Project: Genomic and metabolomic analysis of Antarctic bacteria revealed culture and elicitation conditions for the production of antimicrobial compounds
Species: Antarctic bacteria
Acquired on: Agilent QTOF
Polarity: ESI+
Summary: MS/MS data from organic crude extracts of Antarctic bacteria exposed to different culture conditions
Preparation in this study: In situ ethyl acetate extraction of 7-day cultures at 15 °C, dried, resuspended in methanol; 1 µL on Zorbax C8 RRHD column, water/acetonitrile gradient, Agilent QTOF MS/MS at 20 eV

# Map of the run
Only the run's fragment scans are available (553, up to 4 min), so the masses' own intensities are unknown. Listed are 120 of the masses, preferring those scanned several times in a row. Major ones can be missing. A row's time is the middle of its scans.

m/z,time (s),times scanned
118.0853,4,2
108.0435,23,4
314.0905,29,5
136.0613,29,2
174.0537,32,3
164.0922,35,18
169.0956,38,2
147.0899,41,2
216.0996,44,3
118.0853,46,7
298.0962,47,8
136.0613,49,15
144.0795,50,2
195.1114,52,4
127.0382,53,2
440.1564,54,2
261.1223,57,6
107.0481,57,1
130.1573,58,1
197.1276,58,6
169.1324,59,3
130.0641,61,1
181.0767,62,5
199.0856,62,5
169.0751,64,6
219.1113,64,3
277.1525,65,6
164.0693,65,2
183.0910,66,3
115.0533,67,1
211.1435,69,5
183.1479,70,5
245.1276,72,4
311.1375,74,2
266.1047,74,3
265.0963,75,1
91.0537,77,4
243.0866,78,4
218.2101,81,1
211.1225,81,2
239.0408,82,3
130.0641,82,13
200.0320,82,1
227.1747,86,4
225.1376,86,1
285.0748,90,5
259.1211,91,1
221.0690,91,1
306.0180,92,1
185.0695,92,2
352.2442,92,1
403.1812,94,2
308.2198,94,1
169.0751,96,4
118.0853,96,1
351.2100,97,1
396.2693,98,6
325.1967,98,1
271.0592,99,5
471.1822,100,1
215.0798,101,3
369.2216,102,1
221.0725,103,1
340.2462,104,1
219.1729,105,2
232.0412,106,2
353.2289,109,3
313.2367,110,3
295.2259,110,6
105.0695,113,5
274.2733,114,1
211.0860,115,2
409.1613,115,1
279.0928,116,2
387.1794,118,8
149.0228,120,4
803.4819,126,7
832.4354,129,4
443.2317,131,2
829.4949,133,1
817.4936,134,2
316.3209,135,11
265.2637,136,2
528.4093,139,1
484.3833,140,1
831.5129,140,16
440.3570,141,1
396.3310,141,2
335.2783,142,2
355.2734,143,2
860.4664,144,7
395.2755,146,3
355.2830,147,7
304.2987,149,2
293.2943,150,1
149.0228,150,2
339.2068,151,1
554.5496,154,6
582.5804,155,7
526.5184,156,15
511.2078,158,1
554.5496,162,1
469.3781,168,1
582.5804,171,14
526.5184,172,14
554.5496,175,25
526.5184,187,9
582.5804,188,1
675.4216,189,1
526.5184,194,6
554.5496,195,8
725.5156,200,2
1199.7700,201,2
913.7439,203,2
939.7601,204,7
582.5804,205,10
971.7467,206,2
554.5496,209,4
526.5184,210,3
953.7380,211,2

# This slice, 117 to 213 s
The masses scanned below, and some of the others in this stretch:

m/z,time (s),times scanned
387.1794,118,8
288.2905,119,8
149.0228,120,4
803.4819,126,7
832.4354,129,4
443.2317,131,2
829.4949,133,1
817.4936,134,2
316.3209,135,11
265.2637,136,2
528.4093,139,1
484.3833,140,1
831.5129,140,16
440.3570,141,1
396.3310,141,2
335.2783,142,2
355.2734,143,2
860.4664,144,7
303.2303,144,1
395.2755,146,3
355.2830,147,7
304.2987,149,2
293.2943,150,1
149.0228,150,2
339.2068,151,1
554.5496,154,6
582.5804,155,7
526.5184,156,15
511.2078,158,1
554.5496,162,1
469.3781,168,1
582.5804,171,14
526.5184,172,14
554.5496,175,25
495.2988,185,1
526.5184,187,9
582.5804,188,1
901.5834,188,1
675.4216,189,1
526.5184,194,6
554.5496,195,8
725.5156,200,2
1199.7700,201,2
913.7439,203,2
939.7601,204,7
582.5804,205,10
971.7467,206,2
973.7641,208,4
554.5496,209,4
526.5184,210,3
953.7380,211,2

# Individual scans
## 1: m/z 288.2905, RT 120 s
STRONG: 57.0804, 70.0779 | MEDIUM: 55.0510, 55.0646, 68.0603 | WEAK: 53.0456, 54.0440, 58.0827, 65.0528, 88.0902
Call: Ion formula probably C17H38NO2+. This scan alone may not settle the call. Some main peaks are unassigned, so the spectrum may be mixed.

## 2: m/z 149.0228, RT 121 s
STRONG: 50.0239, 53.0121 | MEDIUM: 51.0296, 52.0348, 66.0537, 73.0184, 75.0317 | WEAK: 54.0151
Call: Ion formula probably C8H5O3+. This scan alone may not settle the call. Some main peaks are unassigned, so the spectrum may be mixed.

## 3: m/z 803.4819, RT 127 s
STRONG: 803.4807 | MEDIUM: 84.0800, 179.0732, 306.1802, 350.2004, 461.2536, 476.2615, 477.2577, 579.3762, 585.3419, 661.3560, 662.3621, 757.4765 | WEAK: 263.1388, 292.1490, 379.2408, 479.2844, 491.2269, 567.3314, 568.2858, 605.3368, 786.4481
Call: Mass differences fit CH2O2 to 757.4765. Fragments with one fitting formula: 84.0800 C5H10N+. No formula scored well. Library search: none.

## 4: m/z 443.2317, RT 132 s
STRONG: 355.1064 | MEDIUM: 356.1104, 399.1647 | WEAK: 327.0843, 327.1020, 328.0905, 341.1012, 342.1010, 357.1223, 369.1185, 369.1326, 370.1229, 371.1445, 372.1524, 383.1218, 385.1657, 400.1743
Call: Ion formula probably C28H31N2O3+. Some main peaks are unassigned, so the spectrum may be mixed.

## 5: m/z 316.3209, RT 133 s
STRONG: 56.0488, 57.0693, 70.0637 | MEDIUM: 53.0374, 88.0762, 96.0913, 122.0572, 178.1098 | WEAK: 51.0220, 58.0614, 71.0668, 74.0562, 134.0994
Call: C19H42NO2+; most likely C19H41NO2 as [M+H]+. No structure assigned. (p = 0.85).
Ranked candidates for C19H41NO2 [M+H]+:
- 2-[2-hydroxyethyl(pentadecyl)amino]ethanol, CCCCCCCCCCCCCCCN(CCO)CCO 0.33
- something else 0.67
Fragment ions:
- 51.0220 C4H3+
- 53.0374 C4H5+
- 56.0488 C3H6N+
- 57.0693 C4H9+
- 70.0637 C4H8N+
- 88.0762 C4H10NO+

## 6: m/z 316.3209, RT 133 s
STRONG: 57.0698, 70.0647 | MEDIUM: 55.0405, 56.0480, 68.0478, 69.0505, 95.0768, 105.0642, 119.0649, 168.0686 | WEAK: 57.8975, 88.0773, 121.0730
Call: [M+H]+ of C19H41NO2; a weak lead is 2-[2-hydroxyethyl(pentadecyl)amino]ethanol, CCCCCCCCCCCCCCCN(CCO)CCO or something close to it. (p = 0.52).
Fragment ions:
- 56.0480 C3H6N+
- 57.0698 C4H9+
- 68.0478 C4H6N+
- 70.0647 C4H8N+

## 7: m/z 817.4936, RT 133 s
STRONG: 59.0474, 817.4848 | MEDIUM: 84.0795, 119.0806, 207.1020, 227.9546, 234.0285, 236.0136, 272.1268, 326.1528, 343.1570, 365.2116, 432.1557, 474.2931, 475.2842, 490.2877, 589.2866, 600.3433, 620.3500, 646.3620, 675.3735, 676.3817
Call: Fragments with one fitting formula: 84.0795 C5H10N+, 59.0474 C3H7O+. No formula scored well. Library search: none.

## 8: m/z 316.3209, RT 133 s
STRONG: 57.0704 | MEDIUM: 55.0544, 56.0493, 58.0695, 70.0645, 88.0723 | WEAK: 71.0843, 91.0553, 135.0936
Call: [M+H]+ of C19H41NO2; a weak lead is 2-[2-hydroxyethyl(pentadecyl)amino]ethanol, CCCCCCCCCCCCCCCN(CCO)CCO or something close to it. (p = 0.54).
Fragment ions:
- 55.0544 C4H7+
- 56.0493 C3H6N+
- 57.0704 C4H9+
- 70.0645 C4H8N+
- 71.0843 C5H11+

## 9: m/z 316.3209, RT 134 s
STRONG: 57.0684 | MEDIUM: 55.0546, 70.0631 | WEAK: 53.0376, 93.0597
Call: The ion is C19H42NO2+. (p = 1.00). Class: Organonitrogen compounds.
Fragment ions:
- 53.0376 C4H5+
- 55.0546 C4H7+
- 57.0684 C4H9+

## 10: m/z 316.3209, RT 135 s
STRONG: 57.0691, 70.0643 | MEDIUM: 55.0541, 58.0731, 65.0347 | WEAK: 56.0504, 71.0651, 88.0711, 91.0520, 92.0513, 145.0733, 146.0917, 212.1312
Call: The ion is C19H42NO2+. This scan alone may not settle the call. (p = 0.97).
Fragment ions:
- 55.0541 C4H7+
- 57.0691 C4H9+

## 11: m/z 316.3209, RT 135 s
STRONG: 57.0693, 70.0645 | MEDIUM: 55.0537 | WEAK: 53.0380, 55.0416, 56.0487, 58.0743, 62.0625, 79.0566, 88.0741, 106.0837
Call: [M+H]+ of C19H41NO2; a weak lead is 2-[2-hydroxyethyl(pentadecyl)amino]ethanol, CCCCCCCCCCCCCCCN(CCO)CCO or something close to it. (p = 0.55).
Fragment ions:
- 53.0380 C4H5+
- 55.0537 C4H7+
- 56.0487 C3H6N+
- 57.0693 C4H9+
- 70.0645 C4H8N+
- 88.0741 C4H10NO+

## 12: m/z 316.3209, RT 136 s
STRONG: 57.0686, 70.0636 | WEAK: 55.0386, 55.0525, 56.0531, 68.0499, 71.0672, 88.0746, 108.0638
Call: [M+H]+ of C19H41NO2; a weak lead is 2-[2-hydroxyethyl(pentadecyl)amino]ethanol, CCCCCCCCCCCCCCCN(CCO)CCO or something close to it. (p = 0.56). Class: Organonitrogen compounds.
Fragment ions:
- 55.0525 C4H7+
- 57.0686 C4H9+
- 68.0499 C4H6N+
- 70.0636 C4H8N+
- 88.0746 C4H10NO+

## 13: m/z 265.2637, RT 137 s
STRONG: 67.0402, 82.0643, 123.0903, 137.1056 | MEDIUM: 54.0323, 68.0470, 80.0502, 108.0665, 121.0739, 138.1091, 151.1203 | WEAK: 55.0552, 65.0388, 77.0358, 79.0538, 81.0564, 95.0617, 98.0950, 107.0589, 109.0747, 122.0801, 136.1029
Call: Fragments with one fitting formula: 98.0950 C6H12N+, 95.0617 C5H7N2+, 80.0502 C5H6N+, 65.0388 C5H5+, 55.0552 C4H7+, 54.0323 C3H4N+. Candidate ion formulas, none certain: C17H33N2+ 0.38. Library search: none.

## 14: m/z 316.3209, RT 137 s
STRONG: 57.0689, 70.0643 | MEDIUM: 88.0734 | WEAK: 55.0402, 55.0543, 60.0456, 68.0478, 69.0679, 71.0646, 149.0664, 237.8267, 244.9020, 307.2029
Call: [M+H]+ of C19H41NO2; a weak lead is 2-[2-hydroxyethyl(pentadecyl)amino]ethanol, CCCCCCCCCCCCCCCN(CCO)CCO or something close to it. (p = 0.55).
Fragment ions:
- 55.0543 C4H7+
- 57.0689 C4H9+
- 60.0456 C2H6NO+
- 70.0643 C4H8N+

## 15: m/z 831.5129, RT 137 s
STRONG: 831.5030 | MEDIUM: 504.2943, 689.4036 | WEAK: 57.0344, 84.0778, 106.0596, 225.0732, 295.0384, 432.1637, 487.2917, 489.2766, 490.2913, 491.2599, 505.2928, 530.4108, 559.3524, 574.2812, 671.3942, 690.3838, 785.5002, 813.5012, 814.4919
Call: Mass differences fit NH3 to 814.4919, H2O to 813.5012. Fragments with one fitting formula: 57.0344 C3H5O+. No formula scored well. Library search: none.

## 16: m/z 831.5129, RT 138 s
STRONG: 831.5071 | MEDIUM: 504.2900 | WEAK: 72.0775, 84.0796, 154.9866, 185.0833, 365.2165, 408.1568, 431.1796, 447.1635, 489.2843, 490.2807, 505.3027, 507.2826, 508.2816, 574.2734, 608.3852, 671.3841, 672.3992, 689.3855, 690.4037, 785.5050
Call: Mass differences fit CH2O2 to 785.5050. Fragments with one fitting formula: 84.0796 C5H10N+. No formula scored well. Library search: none.

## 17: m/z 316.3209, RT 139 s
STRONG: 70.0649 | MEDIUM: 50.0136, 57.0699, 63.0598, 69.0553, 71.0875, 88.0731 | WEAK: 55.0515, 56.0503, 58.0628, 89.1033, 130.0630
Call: The ion is C19H42NO2+. This scan alone may not settle the call. (p = 0.98).
Fragment ions:
- 57.0699 C4H9+

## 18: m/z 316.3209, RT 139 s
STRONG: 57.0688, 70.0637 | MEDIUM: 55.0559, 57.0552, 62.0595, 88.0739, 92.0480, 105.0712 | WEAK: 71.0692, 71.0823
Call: The ion is C19H42NO2+. (p = 1.00).
Fragment ions:
- 57.0688 C4H9+

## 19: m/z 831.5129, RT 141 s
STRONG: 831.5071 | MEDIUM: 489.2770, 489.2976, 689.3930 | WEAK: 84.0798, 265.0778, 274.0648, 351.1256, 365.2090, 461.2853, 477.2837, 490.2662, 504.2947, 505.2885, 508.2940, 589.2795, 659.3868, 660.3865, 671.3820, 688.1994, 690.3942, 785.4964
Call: Fragments with one fitting formula: 84.0798 C5H10N+. No formula scored well. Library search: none.

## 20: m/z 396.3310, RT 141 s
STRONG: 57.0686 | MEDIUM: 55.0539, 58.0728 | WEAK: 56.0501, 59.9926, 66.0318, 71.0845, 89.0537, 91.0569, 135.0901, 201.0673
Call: Ion formula probably C20H46NO6+. (p = 0.68).
Ranked candidates for C20H42O6 [M+NH4]+:
- 2-[2-[2-[2-(2-decoxyethoxy)ethoxy]ethoxy]ethoxy]ethanol, CCCCCCCCCCOCCOCCOCCOCCOCCO 0.16
- CCCCC(CC)CCCOCCOCCOCCOCCOCCO 0.06
- CCCCCCC(C)CCOCCOCCOCCOCCOCCO 0.04
- something else 0.74
Fragment ions:
- 55.0539 C4H7+
- 57.0686 C4H9+
- 71.0845 C5H11+

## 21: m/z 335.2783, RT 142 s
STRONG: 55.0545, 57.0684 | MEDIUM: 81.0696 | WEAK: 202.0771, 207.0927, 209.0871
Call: Ion formula probably C18H39O5+. (p = 0.65).
Ranked candidates for C18H38O5 [M+H]+:
- 2-[2-[2-(2-decoxyethoxy)ethoxy]ethoxy]ethanol, CCCCCCCCCCOCCOCCOCCOCCO 0.14
- something else 0.86
Fragment ions:
- 55.0545 C4H7+
- 57.0684 C4H9+
- 81.0696 C6H9+

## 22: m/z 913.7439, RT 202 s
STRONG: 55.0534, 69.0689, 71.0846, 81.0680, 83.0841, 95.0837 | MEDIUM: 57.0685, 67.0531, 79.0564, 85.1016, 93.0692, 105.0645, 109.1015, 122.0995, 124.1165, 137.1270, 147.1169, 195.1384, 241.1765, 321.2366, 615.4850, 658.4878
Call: Ion formula probably C55H102NaO8+.
Fragment ions:
- 55.0534 C4H7+
- 57.0685 C4H9+
- 69.0689 C5H9+
- 71.0846 C5H11+
- 83.0841 C6H11+
- 85.1016 C6H13+
- 93.0692 C7H9+
- 109.1015 C8H13+
- 147.1169 C11H15+
- 195.1384 C12H19O2+
- 241.1765 C12H26NaO3+
- 321.2366 C18H34NaO3+
- 615.4850 C35H67O8+

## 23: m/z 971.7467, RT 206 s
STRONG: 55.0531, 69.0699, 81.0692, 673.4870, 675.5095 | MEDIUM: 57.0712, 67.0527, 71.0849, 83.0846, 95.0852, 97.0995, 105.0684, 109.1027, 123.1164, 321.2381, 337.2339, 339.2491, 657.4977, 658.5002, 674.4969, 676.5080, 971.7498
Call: Ion formula probably C57H104NaO10+.
Fragment ions:
- 55.0531 C4H7+
- 57.0712 C4H9+
- 69.0699 C5H9+
- 71.0849 C5H11+
- 81.0692 C6H9+
- 83.0846 C6H11+
- 95.0852 C7H11+
- 97.0995 C7H13+
- 123.1164 C9H15+
- 675.5095 C39H72NaO7+
- 971.7498 C57H104NaO10+ precursor

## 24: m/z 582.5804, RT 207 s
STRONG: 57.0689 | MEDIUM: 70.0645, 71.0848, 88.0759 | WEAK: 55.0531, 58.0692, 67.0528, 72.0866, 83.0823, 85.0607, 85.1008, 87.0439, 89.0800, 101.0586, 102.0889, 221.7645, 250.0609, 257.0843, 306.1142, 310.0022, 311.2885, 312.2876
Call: Candidate ion formulas, none certain: C37H76NO3+ 0.74. The first would be C37H75NO3 as [M+H]+. Under C37H76NO3+: assigned product ions: 312.2876 C19H38NO2+, 88.0759 C4H10NO+, 87.0439 C4H7O2+, 85.1008 C6H13+, 71.0848 C5H11+, 70.0645 C4H8N+, 67.0528 C5H7+, 57.0689 C4H9+, 55.0531 C4H7+. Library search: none.

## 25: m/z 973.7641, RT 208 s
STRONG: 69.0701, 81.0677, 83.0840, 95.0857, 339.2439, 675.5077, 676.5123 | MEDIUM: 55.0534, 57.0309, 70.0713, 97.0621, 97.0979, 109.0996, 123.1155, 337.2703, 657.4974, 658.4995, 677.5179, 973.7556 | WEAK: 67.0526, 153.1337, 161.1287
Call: Ion formula probably C57H106NaO10+. This ion alone may not settle the call. (p = 0.67).
Fragment ions:
- 55.0534 C4H7+
- 69.0701 C5H9+
- 83.0840 C6H11+
- 95.0857 C7H11+
- 97.0621 C4H10NaO+
- 657.4974 C37H69O9+
- 675.5077 C37H71O10+
- 677.5179 C37H73O10+
- 973.7556 C57H106NaO10+ precursor

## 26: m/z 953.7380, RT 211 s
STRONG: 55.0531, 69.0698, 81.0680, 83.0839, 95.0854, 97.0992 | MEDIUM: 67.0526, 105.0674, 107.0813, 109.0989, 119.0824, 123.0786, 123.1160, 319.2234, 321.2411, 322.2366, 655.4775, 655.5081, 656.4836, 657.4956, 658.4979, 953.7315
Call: Ion formula probably C57H102NaO9+. This ion alone may not settle the call. (p = 0.76).
Fragment ions:
- 55.0531 C4H7+
- 69.0698 C5H9+
- 83.0839 C6H11+
- 95.0854 C7H11+
- 97.0992 C7H13+
- 123.1160 C9H15+
- 953.7315 C57H102NaO9+ precursor

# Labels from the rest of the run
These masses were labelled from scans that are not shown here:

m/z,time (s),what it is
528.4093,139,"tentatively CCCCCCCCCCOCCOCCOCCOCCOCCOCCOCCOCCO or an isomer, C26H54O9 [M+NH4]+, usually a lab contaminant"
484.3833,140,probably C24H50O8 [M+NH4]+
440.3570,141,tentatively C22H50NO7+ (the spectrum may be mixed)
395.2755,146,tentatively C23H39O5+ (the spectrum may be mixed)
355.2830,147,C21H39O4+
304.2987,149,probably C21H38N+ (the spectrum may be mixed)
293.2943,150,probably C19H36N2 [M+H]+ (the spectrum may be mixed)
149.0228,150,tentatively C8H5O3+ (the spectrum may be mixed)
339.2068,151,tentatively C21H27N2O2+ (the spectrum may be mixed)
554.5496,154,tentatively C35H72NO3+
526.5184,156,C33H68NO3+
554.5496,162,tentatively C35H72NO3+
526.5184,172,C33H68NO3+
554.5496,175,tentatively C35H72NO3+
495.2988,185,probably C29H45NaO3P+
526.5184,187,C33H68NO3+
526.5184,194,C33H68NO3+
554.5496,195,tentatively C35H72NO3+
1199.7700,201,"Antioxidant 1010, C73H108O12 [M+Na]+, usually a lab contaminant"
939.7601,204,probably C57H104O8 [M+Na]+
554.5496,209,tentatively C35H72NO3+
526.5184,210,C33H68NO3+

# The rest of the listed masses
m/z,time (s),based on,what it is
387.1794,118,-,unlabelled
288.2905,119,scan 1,tentatively C17H38NO2+ (the spectrum may be mixed)
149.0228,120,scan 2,tentatively C8H5O3+ (the spectrum may be mixed)
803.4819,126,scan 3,unlabelled
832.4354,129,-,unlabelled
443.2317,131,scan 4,tentatively C28H31N2O3+ (the spectrum may be mixed)
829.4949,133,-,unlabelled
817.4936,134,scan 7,unlabelled
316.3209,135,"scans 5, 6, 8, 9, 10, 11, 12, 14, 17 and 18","tentatively 2-[2-hydroxyethyl(pentadecyl)amino]ethanol or an isomer, C19H41NO2 [M+H]+, usually a lab contaminant"
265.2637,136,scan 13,unlabelled
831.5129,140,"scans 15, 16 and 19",unlabelled
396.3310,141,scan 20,tentatively C20H46NO6+
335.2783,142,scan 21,tentatively C18H39O5+
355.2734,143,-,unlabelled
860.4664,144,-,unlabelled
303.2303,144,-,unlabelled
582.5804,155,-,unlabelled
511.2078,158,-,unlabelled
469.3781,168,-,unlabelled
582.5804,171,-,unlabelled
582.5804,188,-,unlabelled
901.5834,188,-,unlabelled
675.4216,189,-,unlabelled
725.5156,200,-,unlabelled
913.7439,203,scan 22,tentatively C55H102NaO8+
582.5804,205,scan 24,unlabelled
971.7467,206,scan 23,tentatively C57H104NaO10+
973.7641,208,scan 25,tentatively C57H106NaO10+
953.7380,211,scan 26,tentatively C57H102NaO9+